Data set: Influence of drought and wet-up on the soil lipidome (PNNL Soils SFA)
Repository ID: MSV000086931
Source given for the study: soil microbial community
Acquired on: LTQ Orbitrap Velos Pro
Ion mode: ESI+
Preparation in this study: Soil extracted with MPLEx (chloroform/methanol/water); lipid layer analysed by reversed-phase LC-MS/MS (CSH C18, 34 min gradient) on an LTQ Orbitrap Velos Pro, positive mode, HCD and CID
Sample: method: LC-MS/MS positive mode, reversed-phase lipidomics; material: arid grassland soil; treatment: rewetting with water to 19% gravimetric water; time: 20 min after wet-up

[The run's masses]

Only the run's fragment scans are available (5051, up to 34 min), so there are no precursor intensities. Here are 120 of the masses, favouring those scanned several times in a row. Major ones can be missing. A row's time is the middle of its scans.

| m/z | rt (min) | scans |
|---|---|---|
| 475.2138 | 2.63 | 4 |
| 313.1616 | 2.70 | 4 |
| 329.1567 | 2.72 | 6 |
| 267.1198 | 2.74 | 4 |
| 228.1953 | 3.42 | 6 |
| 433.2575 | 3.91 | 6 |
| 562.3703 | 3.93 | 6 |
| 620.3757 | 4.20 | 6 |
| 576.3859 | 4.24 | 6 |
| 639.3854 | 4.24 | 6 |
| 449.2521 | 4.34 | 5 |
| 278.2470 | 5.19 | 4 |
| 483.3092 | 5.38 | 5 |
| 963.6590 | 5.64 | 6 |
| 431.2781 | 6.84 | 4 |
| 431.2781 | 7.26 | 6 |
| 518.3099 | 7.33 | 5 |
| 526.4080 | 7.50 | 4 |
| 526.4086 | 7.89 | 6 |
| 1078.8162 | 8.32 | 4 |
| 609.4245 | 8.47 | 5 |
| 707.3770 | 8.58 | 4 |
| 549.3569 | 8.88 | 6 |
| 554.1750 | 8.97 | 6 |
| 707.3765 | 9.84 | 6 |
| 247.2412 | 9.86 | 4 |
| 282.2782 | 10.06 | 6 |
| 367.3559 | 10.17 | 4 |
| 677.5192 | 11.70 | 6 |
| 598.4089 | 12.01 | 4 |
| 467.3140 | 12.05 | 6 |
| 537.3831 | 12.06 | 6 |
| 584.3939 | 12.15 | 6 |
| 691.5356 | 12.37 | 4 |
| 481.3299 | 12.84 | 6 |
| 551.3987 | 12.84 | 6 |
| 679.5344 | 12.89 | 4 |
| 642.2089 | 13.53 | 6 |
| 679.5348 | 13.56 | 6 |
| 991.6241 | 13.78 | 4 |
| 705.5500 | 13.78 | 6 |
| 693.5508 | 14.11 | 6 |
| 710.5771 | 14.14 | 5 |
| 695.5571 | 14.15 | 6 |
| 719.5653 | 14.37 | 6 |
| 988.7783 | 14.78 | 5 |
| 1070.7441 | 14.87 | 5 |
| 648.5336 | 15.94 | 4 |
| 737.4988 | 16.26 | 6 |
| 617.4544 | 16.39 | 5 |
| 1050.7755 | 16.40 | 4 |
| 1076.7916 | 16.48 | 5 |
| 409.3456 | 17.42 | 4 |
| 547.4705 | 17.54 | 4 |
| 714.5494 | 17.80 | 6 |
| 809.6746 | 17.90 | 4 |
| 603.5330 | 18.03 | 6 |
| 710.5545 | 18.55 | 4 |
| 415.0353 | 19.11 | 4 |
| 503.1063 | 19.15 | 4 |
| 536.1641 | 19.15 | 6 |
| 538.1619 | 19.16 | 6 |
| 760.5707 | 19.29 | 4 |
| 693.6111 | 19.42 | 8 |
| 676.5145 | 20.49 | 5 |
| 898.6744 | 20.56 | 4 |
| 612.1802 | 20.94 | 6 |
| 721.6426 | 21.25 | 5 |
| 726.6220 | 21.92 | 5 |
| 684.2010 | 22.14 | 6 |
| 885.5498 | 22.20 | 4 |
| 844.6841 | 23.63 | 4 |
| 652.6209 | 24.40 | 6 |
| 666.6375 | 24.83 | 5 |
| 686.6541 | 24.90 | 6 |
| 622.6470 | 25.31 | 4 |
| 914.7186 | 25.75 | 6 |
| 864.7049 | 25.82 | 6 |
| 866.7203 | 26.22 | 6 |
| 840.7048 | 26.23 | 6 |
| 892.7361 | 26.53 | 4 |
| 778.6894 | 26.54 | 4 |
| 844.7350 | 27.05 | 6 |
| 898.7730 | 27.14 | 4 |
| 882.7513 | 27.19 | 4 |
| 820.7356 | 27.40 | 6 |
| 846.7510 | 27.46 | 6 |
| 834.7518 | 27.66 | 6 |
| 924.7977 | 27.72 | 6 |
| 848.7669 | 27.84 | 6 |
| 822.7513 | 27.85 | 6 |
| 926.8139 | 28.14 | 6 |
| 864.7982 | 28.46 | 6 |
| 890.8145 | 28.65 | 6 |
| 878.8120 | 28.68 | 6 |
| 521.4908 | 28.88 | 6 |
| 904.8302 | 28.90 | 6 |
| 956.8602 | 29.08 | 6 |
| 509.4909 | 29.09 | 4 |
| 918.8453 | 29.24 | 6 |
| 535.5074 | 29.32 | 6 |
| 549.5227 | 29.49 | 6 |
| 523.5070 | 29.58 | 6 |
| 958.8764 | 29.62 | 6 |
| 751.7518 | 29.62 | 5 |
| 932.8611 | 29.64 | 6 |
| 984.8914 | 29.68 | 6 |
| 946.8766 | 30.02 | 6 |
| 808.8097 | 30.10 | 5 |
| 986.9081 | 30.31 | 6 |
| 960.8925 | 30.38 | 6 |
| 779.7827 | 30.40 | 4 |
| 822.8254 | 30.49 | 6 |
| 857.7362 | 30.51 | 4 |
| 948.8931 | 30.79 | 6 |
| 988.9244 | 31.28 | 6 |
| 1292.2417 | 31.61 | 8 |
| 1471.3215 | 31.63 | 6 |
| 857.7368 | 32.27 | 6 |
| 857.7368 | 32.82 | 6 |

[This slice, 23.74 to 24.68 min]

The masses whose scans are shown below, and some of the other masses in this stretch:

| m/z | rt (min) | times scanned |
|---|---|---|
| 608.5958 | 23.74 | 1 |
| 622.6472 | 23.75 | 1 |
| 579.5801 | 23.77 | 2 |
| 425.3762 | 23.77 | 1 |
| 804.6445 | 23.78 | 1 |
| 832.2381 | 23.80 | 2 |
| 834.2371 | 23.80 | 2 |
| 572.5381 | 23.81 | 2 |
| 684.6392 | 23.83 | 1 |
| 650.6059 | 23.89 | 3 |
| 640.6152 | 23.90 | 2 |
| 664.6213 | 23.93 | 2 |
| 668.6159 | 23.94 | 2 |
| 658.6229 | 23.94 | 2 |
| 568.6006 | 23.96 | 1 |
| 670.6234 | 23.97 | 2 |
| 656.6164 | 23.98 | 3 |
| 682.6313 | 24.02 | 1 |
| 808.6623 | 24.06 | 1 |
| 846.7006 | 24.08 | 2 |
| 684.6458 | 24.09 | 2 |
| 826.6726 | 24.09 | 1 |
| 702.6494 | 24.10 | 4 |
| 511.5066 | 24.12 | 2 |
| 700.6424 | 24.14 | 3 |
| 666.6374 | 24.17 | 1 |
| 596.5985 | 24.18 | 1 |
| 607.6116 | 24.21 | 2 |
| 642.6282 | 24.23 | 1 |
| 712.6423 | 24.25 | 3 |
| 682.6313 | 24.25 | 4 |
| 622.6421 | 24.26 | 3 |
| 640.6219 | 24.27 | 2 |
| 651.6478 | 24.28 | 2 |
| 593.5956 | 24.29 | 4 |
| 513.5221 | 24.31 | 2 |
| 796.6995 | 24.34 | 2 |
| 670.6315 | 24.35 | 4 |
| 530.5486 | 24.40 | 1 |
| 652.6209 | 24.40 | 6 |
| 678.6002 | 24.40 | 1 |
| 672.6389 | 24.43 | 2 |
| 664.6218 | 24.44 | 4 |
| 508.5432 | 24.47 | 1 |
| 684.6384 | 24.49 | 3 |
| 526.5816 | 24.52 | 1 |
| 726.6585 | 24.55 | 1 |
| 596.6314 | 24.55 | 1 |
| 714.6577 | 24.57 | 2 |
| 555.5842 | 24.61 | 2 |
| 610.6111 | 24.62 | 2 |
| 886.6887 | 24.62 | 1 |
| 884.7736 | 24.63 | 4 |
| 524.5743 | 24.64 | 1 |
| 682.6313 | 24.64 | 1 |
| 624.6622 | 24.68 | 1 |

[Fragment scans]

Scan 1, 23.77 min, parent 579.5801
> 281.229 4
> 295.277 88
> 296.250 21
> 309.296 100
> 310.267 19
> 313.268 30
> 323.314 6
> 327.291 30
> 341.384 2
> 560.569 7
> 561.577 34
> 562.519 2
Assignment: Composition C37H75N2O2+; not identified further. A better scan would help confirm this.

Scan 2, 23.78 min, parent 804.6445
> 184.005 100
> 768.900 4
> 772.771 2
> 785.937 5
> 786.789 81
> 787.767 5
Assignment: Tentative composition C45H91NO8P+.

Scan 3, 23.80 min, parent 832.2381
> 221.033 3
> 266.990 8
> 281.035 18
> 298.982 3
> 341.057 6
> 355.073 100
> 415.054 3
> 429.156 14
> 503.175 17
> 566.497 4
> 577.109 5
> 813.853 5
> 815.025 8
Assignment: Likely siloxane background ion. A better scan would help confirm this.

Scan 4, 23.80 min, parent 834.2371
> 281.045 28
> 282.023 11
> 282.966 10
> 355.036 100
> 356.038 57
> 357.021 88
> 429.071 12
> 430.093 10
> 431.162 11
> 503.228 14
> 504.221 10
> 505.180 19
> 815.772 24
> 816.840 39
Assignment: Likely siloxane background ion. A better scan would help confirm this.

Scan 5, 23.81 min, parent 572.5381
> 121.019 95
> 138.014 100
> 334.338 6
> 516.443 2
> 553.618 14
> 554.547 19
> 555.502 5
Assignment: Composition C38H70NO2+; not identified further. A better scan would help confirm this. Some main peaks are unassigned, so the spectrum may be mixed.

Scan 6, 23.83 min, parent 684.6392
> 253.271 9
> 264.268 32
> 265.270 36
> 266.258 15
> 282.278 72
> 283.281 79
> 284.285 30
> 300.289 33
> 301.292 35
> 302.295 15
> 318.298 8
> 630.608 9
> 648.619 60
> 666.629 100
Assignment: Tentative composition C42H84NO5+. The selected precursor is its M+2 isotope peak.

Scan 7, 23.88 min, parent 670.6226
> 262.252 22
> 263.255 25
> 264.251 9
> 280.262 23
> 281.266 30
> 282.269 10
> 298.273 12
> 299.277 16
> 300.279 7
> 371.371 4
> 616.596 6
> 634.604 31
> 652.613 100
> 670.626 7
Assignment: Composition C41H82NO5+; not identified further. The selected precursor is its M+2 isotope peak.

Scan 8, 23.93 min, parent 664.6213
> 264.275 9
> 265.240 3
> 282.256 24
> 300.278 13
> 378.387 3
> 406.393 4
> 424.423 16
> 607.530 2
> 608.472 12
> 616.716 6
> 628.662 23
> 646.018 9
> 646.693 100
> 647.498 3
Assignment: Composition C42H82NO4+; not identified further. A better scan would help confirm this. Some main peaks are unassigned, so the spectrum may be mixed.

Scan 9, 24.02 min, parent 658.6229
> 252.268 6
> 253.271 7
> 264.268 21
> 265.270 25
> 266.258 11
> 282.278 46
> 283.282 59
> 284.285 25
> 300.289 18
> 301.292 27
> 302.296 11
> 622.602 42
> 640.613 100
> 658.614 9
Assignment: Tentative composition C40H82NO5+. The selected precursor is its M+2 isotope peak.

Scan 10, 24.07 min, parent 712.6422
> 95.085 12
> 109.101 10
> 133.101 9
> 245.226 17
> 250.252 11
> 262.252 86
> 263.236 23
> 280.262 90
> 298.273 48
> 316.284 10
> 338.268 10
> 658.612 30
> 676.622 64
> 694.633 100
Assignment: A weak lead: Cer 43:1;O5, C43H85NO6, [M+H]+.
Peaks:
m/z 95.085 C7H11+
m/z 109.101 C8H13+
m/z 133.101 C10H13+
m/z 245.226 C18H29+
m/z 250.252 C17H32N+
m/z 262.252 C18H32N+
m/z 263.236 C18H31O+
m/z 280.262 C18H34NO+
m/z 298.273 C18H36NO2+
m/z 316.284 C18H38NO3+
m/z 338.268 C20H36NO3+
m/z 658.612 C43H80NO3+ loss of 3 H2O
m/z 676.622 C43H82NO4+ loss of 2 H2O
m/z 694.633 C43H84NO5+ loss of H2O

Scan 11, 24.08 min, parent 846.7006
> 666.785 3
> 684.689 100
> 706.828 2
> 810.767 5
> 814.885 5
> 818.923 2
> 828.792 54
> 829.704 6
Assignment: Tentative composition C48H96NO10+. A better scan would help confirm this.

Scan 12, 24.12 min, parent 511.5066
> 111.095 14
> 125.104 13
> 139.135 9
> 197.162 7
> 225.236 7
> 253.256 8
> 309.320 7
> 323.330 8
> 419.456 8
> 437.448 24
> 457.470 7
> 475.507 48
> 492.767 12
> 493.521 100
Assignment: Composition C33H67O3+; not identified further. A better scan would help confirm this.

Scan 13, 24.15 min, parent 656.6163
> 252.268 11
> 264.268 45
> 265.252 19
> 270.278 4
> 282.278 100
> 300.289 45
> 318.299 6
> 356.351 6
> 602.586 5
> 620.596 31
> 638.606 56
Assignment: A weak lead: Cer 40:0;O4, C40H81NO5, [M+H]+.
Peaks:
m/z 252.268 C17H34N+
m/z 264.268 C18H34N+
m/z 265.252 C18H33O+
m/z 282.278 C18H36NO+
m/z 300.289 C18H38NO2+
m/z 318.299 C18H40NO3+
m/z 356.351 C22H46NO2+
m/z 602.586 C40H76NO2+ loss of 3 H2O
m/z 620.596 C40H78NO3+ loss of 2 H2O
m/z 638.606 C40H80NO4+ loss of H2O

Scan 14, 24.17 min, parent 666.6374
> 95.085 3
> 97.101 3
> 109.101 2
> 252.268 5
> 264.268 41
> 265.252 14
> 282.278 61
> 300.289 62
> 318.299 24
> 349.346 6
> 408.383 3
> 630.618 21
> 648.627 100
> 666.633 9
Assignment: A weak lead: Cer 42:1;O3, C42H83NO4, [M+H]+.
Peaks:
m/z 252.268 C17H34N+
m/z 264.268 C18H34N+
m/z 265.252 C18H33O+
m/z 282.278 C18H36NO+
m/z 300.289 C18H38NO2+
m/z 318.299 C18H40NO3+
m/z 349.346 C24H45O+
m/z 630.618 C42H80NO2+ loss of 2 H2O
m/z 648.627 C42H82NO3+ loss of H2O
m/z 666.633 precursor

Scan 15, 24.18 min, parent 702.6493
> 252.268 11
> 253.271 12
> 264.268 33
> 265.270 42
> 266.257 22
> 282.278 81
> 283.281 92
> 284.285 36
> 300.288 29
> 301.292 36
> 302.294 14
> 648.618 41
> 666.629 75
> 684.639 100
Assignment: Tentative composition C42H86NO6+. The selected precursor is its M+2 isotope peak.

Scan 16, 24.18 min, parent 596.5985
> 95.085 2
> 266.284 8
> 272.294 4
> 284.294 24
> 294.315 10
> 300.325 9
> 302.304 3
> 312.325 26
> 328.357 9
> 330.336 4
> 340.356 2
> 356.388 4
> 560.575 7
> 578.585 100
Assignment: Probably Cer 38:0;O2, C38H77NO3, as [M+H]+.
Peaks:
m/z 266.284 C18H36N+
m/z 272.294 C17H38NO+
m/z 284.294 C18H38NO+
m/z 294.315 C20H40N+
m/z 300.325 C19H42NO+
m/z 312.325 C20H42NO+
m/z 328.357 C21H46NO+
m/z 356.388 C23H50NO+
m/z 560.575 C38H74NO+ loss of 2 H2O
m/z 578.585 C38H76NO2+ loss of H2O

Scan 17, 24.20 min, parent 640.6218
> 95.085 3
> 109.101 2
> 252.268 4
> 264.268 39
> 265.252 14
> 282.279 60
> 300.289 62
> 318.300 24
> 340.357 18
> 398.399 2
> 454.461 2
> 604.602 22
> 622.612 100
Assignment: Probably Cer 40:0;O3, C40H81NO4, as [M+H]+.
Peaks:
m/z 252.268 C17H34N+
m/z 264.268 C18H34N+
m/z 265.252 C18H33O+
m/z 282.279 C18H36NO+
m/z 300.289 C18H38NO2+
m/z 318.300 C18H40NO3+
m/z 340.357 C22H46NO+
m/z 604.602 C40H78NO2+ loss of 2 H2O
m/z 622.612 C40H80NO3+ loss of H2O

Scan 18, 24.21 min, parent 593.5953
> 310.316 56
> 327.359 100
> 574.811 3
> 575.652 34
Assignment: C38H77N2O2+; most likely C38H76N2O2 as [M+H]+. No structure assigned. Some main peaks are unassigned, so the spectrum may be mixed.

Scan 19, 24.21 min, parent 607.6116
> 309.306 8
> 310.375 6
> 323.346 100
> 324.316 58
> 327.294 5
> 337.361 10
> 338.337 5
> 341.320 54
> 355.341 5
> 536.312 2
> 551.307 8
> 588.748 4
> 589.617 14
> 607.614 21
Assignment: Composition C39H79N2O2+; not identified further. A better scan would help confirm this. Some main peaks are unassigned, so the spectrum may be mixed.

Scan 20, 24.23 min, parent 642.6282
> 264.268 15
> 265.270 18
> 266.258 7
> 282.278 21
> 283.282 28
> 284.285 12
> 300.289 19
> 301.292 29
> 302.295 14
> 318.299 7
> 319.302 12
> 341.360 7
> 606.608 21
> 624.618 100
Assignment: Composition C40H82NO4+; not identified further. The selected precursor is its M+2 isotope peak.

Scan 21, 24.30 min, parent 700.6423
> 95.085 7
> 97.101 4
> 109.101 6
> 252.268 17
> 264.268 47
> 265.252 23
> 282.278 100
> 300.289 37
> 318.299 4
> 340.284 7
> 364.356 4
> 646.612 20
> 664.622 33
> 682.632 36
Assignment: C42H86NO6+; most likely C42H85NO6 as [M+H]+. No structure assigned. Likely class: Sphingolipids.
Peaks:
m/z 95.085 C7H11+
m/z 109.101 C8H13+
m/z 252.268 C17H34N+
m/z 264.268 C18H34N+
m/z 265.252 C18H33O+
m/z 282.278 C18H36NO+
m/z 300.289 C18H38NO2+
m/z 318.299 C18H40NO3+
m/z 340.284 C20H38NO3+
m/z 646.612 C42H80NO3+ loss of 3 H2O
m/z 664.622 C42H82NO4+ loss of 2 H2O
m/z 682.632 C42H84NO5+ loss of H2O

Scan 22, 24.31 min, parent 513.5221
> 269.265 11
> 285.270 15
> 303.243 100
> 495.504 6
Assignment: Composition C33H69O3+; not identified further. A better scan would help confirm this. Some main peaks are unassigned, so the spectrum may be mixed.

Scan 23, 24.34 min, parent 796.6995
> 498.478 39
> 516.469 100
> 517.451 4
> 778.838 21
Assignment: Composition C48H94NO7+; not identified further. A better scan would help confirm this. Some main peaks are unassigned, so the spectrum may be mixed.

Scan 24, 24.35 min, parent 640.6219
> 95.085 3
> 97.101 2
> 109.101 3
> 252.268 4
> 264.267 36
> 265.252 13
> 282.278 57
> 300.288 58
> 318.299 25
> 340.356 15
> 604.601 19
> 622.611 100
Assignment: Probably Cer 40:0;O3, C40H81NO4, as [M+H]+.
Peaks:
m/z 252.268 C17H34N+
m/z 264.267 C18H34N+
m/z 265.252 C18H33O+
m/z 282.278 C18H36NO+
m/z 300.288 C18H38NO2+
m/z 318.299 C18H40NO3+
m/z 340.356 C22H46NO+
m/z 604.601 C40H78NO2+ loss of 2 H2O
m/z 622.611 C40H80NO3+ loss of H2O

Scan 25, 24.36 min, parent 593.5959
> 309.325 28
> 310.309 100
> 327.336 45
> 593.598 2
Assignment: [M+H]+ of C38H76N2O2; probably CCCCCCCCCCCCCCCCCC(=O)NCCNC(=O)CCCCCCCCCCCCCCCCC or a near isomer. Likely class: Fatty Acyls.
Peaks:
m/z 309.325 C20H41N2+
m/z 310.309 C20H40NO+
m/z 327.336 C20H43N2O+
m/z 593.598 precursor

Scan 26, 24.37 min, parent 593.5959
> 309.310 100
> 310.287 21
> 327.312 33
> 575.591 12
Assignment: Composition C38H77N2O2+; not identified further. A better scan would help confirm this. Some main peaks are unassigned, so the spectrum may be mixed.

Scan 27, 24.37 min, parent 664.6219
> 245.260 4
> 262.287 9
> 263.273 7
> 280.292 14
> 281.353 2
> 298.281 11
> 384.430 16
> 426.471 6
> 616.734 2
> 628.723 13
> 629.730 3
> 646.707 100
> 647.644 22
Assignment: Composition C42H82NO4+; not identified further. A better scan would help confirm this. Some main peaks are unassigned, so the spectrum may be mixed.

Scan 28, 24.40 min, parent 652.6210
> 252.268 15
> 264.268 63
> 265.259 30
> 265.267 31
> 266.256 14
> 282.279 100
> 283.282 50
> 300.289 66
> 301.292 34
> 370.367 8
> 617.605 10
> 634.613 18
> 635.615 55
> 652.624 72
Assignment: A weak lead: Cer 41:1;O3, C41H81NO4, [M+H]+.
Peaks:
m/z 252.268 C17H34N+
m/z 264.268 C18H34N+
m/z 282.279 C18H36NO+
m/z 300.289 C18H38NO2+
m/z 370.367 C23H48NO2+
m/z 634.613 C41H80NO3+ loss of H2O
m/z 652.624 precursor

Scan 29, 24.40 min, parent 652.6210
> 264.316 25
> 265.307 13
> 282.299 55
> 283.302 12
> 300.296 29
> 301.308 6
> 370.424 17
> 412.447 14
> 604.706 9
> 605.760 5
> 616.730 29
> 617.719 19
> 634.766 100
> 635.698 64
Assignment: Tentative composition C41H82NO4+. Some main peaks are unassigned, so the spectrum may be mixed.

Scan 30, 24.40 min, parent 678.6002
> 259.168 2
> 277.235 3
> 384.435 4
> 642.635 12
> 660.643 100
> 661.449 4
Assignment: Tentative composition C42H80NO5+. A better scan would help confirm this. Some main peaks are unassigned, so the spectrum may be mixed.

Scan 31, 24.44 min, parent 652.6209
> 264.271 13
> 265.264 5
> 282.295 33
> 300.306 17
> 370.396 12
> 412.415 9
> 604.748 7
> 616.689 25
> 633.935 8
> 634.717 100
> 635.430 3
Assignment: Composition C41H82NO4+; not identified further. A better scan would help confirm this. Some main peaks are unassigned, so the spectrum may be mixed.

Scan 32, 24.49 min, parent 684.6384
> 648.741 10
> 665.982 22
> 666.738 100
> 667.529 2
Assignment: Tentative composition C42H84NO5+. The selected precursor is its M+2 isotope peak.

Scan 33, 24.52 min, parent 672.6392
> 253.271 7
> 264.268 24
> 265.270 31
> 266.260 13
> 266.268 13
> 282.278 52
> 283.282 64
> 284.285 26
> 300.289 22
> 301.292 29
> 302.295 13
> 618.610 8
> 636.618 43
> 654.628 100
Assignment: Tentative composition C41H84NO5+. The selected precursor is its M+2 isotope peak.

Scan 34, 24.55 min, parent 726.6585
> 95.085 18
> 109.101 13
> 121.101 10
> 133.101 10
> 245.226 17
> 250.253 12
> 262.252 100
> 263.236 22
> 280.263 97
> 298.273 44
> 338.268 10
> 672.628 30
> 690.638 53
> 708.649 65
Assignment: A weak lead: Cer 44:1;O5, C44H87NO6, [M+H]+.
Peaks:
m/z 95.085 C7H11+
m/z 109.101 C8H13+
m/z 121.101 C9H13+
m/z 133.101 C10H13+
m/z 245.226 C18H29+
m/z 250.253 C17H32N+
m/z 262.252 C18H32N+
m/z 263.236 C18H31O+
m/z 280.263 C18H34NO+
m/z 298.273 C18H36NO2+
m/z 338.268 C20H36NO3+
m/z 672.628 C44H82NO3+ loss of 3 H2O
m/z 690.638 C44H84NO4+ loss of 2 H2O
m/z 708.649 C44H86NO5+ loss of H2O

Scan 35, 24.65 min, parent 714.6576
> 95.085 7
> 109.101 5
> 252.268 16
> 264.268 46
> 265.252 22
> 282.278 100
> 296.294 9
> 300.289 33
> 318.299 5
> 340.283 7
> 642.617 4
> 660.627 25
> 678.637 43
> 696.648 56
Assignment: A weak lead: Cer 43:0;O5, C43H87NO6, [M+H]+.
Peaks:
m/z 95.085 C7H11+
m/z 109.101 C8H13+
m/z 252.268 C17H34N+
m/z 264.268 C18H34N+
m/z 265.252 C18H33O+
m/z 282.278 C18H36NO+
m/z 296.294 C19H38NO+
m/z 300.289 C18H38NO2+
m/z 318.299 C18H40NO3+
m/z 340.283 C20H38NO3+
m/z 642.617 C43H80NO2+
m/z 660.627 C43H82NO3+ loss of 3 H2O
m/z 678.637 C43H84NO4+ loss of 2 H2O
m/z 696.648 C43H86NO5+ loss of H2O

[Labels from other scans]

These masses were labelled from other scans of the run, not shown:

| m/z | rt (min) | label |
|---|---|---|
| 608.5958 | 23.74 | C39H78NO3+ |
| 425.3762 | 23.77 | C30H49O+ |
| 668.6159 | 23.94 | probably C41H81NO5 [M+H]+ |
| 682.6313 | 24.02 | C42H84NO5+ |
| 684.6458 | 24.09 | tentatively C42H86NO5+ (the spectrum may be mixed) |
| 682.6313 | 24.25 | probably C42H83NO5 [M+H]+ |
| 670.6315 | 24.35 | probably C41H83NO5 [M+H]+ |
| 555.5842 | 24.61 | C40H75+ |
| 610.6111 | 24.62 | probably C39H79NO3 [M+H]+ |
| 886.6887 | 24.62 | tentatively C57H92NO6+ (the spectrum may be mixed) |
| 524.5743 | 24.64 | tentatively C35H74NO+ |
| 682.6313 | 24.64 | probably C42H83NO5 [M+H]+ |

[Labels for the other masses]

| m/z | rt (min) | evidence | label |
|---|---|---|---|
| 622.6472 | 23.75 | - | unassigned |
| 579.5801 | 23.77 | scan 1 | probably C37H75N2O2+ |
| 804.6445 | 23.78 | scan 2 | tentatively C45H91NO8P+ |
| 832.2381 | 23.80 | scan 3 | probably a siloxane background ion |
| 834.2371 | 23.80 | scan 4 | probably a siloxane background ion |
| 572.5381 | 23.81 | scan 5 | probably C38H70NO2+ (the spectrum may be mixed) |
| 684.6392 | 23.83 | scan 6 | perhaps an isotope peak of C42H84NO5+ |
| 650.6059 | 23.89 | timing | probably [M+H-H2O]+ of the molecule that gives 668.6159 (C41H81NO5) |
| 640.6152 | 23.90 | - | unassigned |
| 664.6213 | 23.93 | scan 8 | probably C42H82NO4+ (the spectrum may be mixed) |
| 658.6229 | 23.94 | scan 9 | perhaps an isotope peak of C40H82NO5+ |
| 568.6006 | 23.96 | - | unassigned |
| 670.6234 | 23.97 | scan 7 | perhaps an isotope peak of C41H82NO5+ |
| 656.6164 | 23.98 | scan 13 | tentatively Cer 40:0;O4, C40H81NO5 [M+H]+ |
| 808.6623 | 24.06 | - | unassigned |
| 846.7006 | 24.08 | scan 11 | tentatively C48H96NO10+ |
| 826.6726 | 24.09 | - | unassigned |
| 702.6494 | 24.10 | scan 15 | perhaps an isotope peak of C42H86NO6+ |
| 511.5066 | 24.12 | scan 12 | probably C33H67O3+ |
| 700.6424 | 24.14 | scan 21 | probably C42H85NO6 [M+H]+ |
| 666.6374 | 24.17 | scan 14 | tentatively Cer 42:1;O3, C42H83NO4 [M+H]+ |
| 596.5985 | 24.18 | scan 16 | likely Cer 38:0;O2, C38H77NO3 [M+H]+ |
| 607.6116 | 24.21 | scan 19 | probably C39H79N2O2+ (the spectrum may be mixed) |
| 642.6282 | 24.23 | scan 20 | perhaps an isotope peak of C40H82NO4+ |
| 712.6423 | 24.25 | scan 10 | tentatively Cer 43:1;O5, C43H85NO6 [M+H]+ |
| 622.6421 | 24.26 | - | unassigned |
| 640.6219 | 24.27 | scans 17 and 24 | likely Cer 40:0;O3, C40H81NO4 [M+H]+ |
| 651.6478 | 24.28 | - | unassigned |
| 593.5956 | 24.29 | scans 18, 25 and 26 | likely CCCCCCCCCCCCCCCCCC(=O)NCCNC(=O)CCCCCCCCCCCCCCCCC or an isomer, C38H76N2O2 [M+H]+, usually a lab contaminant |
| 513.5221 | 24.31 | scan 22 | probably C33H69O3+ (the spectrum may be mixed) |
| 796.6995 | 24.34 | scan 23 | probably C48H94NO7+ (the spectrum may be mixed) |
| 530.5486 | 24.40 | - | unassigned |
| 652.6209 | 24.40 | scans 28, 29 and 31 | tentatively Cer 41:1;O3, C41H81NO4 [M+H]+ |
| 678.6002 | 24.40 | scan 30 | tentatively C42H80NO5+ (the spectrum may be mixed) |
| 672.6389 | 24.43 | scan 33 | perhaps an isotope peak of C41H84NO5+ |
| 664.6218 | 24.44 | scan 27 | probably C42H82NO4+ (the spectrum may be mixed) |
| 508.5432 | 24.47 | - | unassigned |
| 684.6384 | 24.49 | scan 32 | perhaps an isotope peak of C42H84NO5+ |
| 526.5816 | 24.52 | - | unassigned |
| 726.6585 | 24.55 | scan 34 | tentatively Cer 44:1;O5, C44H87NO6 [M+H]+ |
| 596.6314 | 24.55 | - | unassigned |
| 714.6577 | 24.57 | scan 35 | tentatively Cer 43:0;O5, C43H87NO6 [M+H]+ |
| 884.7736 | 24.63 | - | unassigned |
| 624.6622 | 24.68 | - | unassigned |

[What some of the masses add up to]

- At 23.94 min, 2 masses probably come from one molecule, C41H81NO5: 668.6159 [M+H]+ and 650.6059 [M+H-H2O]+.